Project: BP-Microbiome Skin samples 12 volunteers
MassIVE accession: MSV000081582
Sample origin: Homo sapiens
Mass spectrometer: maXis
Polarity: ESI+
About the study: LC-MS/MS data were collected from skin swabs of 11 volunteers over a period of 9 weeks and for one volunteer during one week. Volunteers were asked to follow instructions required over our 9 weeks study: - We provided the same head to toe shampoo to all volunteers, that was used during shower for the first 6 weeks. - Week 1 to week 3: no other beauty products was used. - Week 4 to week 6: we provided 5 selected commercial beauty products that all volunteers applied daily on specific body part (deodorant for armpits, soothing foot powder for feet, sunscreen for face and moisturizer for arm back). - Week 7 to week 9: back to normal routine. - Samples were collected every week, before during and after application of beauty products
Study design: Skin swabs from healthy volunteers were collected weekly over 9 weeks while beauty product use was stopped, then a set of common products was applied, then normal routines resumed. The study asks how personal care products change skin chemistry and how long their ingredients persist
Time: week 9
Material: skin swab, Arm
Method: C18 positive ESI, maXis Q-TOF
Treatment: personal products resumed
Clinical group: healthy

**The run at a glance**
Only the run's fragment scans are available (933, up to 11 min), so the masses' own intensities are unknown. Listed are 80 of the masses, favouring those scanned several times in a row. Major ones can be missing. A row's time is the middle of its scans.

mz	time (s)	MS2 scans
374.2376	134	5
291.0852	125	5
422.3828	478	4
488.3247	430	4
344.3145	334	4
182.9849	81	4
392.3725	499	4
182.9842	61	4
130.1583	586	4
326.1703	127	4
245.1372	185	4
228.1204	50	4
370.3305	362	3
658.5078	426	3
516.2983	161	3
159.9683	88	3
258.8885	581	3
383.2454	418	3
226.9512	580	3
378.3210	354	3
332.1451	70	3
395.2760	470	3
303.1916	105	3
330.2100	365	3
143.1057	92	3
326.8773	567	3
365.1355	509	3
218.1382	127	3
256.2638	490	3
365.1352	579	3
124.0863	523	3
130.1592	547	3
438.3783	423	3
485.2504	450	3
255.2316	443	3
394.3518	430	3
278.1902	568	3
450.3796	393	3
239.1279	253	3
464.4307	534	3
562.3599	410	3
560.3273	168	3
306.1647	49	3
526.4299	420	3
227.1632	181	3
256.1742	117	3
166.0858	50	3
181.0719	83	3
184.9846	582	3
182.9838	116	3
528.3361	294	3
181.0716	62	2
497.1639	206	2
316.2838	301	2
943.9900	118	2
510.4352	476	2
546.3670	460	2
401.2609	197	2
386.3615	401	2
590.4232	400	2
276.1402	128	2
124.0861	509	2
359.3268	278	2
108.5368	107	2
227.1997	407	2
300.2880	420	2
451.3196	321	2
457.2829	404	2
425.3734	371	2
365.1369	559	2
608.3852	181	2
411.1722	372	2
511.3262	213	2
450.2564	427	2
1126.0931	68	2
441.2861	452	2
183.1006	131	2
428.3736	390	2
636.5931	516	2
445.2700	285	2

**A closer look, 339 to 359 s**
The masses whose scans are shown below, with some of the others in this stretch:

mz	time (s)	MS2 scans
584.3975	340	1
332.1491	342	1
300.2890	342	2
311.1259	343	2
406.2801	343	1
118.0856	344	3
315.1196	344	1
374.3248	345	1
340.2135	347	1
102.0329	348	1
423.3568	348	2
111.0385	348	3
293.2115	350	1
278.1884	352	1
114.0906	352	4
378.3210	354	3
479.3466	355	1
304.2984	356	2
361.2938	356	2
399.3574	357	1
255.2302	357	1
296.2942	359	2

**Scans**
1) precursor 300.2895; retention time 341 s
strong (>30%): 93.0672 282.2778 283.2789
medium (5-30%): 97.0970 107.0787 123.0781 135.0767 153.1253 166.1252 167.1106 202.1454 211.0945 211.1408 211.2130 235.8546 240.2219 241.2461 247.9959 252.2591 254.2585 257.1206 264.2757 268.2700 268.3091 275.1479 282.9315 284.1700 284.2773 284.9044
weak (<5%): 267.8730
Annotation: Composition C18H38NO2+; not identified further. Some main peaks are unassigned, so the spectrum may be mixed.

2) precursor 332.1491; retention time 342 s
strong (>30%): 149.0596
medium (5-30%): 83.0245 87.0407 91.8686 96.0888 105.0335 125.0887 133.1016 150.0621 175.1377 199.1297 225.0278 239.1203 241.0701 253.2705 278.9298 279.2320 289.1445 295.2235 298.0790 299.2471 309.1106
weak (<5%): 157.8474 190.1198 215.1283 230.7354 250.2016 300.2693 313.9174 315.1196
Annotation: Best ion formula, uncertain: C18H22NO5+. Confidence 0.75.
Peak formulas, by exact mass:
  105.0335 = C7H5O+
  133.1016 = C10H13+ loss of C8H9NO5
  149.0596 = C9H9O2+ loss of C9H13NO3
  289.1445 = C17H21O4+ loss of HNCO
  315.1196 = C18H19O5+ loss of NH3

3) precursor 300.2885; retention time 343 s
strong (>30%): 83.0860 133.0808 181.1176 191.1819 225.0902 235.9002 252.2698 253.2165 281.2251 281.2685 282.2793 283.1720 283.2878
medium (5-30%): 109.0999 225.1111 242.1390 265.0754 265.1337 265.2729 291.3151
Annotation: Best ion formula, uncertain: C18H38NO2+.

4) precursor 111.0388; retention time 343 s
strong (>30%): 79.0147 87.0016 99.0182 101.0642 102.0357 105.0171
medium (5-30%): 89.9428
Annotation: Unassigned.

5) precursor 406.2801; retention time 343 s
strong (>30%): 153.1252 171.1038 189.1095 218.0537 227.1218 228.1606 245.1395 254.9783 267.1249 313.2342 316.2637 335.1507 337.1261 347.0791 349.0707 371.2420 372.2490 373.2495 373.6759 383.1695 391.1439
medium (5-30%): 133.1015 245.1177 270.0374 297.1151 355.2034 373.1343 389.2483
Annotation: Composition C20H40NO7+; not identified further. A better scan would help confirm this. Some main peaks are unassigned, so the spectrum may be mixed.

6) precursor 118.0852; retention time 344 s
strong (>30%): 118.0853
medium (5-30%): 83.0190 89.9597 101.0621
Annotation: Composition C5H12NO2+; not identified further. A better scan would help confirm this.

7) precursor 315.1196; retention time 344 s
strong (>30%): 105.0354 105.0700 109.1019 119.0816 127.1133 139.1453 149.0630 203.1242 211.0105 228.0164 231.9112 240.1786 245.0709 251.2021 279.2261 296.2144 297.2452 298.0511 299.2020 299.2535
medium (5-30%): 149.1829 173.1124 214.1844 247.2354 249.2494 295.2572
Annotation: Best ion formula, uncertain: C18H19O5+. A better scan would help confirm this. Some main peaks are unassigned, so the spectrum may be mixed.

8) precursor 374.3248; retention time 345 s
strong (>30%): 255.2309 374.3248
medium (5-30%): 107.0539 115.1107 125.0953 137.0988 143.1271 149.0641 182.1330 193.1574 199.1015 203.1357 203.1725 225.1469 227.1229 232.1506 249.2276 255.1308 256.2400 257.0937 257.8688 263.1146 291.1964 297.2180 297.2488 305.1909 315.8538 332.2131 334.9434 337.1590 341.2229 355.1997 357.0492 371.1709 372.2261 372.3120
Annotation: Best ion formula, uncertain: C21H44NO4+. A better scan would help confirm this.

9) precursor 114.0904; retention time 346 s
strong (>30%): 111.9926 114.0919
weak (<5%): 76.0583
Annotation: Best ion formula, uncertain: C6H12NO+. A better scan would help confirm this.

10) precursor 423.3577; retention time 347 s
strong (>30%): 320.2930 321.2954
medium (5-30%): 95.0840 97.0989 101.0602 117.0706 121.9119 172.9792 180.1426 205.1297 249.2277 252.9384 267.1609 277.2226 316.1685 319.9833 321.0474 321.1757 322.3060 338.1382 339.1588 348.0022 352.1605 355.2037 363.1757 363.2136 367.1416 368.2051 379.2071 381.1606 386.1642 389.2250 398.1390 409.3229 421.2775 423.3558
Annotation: Best ion formula, uncertain: C25H47N2O3+. A better scan would help confirm this. Some main peaks are unassigned, so the spectrum may be mixed.

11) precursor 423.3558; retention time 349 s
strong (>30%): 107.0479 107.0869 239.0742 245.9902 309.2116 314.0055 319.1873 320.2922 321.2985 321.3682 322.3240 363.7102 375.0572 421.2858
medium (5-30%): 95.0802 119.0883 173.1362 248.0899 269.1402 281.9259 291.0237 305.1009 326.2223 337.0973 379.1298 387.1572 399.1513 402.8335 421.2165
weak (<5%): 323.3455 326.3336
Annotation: Composition C25H47N2O3+; not identified further. A better scan would help confirm this. Some main peaks are unassigned, so the spectrum may be mixed.

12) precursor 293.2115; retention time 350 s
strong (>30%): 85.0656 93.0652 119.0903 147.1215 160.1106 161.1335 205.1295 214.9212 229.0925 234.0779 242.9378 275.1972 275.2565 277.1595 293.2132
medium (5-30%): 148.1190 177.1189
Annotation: Best ion formula, uncertain: C18H29O3+. The call may need more than this one scan. Some main peaks are unassigned, so the spectrum may be mixed.

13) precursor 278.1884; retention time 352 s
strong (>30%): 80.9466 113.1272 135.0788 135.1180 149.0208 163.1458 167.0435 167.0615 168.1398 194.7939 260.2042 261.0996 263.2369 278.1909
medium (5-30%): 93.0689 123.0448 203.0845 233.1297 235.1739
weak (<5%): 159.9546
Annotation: Best ion formula, uncertain: C20H24N+. A better scan would help confirm this. Some main peaks are unassigned, so the spectrum may be mixed.

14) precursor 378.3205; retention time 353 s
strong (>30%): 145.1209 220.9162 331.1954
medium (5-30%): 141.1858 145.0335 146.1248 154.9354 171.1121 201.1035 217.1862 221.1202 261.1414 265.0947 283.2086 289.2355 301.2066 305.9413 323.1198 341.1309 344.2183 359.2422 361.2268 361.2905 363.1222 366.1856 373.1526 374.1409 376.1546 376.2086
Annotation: Best ion formula, uncertain: C20H44NO5+. A better scan would help confirm this. Some main peaks are unassigned, so the spectrum may be mixed.

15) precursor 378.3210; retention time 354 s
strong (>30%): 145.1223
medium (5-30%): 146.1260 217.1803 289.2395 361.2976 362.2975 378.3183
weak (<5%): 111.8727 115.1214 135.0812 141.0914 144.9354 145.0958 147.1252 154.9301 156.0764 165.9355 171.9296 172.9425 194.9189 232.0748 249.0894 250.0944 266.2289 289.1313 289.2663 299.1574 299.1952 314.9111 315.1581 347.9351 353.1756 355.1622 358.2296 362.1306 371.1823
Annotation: Best ion formula, uncertain: C20H44NO5+. A better scan would help confirm this. Confidence 0.69.
Peak formulas, by exact mass:
  145.1223 = C8H17O2+
  217.1803 = C12H25O3+ loss of C8H19NO2
  361.2976 = C20H41O5+ loss of NH3
  378.3183 = C20H44NO5+ precursor

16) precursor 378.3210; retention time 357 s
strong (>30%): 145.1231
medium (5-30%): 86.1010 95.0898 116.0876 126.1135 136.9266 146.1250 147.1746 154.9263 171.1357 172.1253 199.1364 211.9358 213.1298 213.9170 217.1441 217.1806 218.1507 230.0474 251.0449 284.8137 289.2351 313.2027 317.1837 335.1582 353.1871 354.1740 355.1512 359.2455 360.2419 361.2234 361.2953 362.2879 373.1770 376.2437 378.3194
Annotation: Best ion formula, uncertain: C20H44NO5+.

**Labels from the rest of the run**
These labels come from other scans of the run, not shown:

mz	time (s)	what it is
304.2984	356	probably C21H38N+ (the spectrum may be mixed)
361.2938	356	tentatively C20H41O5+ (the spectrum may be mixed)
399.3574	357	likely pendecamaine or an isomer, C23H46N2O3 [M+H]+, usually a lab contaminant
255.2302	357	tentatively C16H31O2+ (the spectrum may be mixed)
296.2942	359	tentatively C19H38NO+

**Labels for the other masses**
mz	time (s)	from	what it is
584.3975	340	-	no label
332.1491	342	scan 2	tentatively C18H22NO5+
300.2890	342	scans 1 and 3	probably C18H38NO2+ (the spectrum may be mixed)
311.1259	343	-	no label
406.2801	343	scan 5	probably C20H40NO7+ (the spectrum may be mixed)
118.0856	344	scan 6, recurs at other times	probably C5H12NO2+ (perhaps background, or a peak's tail)
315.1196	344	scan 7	tentatively C18H19O5+ (the spectrum may be mixed)
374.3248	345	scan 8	tentatively C21H44NO4+
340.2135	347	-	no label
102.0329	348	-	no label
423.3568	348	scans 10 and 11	tentatively C25H47N2O3+ (the spectrum may be mixed)
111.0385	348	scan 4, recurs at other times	no label (perhaps background, or a peak's tail)
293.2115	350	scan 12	tentatively C18H29O3+ (the spectrum may be mixed)
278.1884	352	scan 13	tentatively C20H24N+ (the spectrum may be mixed)
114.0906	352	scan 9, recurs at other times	tentatively C6H12NO+ (perhaps background, or a peak's tail)
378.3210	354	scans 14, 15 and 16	tentatively C20H44NO5+ (the spectrum may be mixed)
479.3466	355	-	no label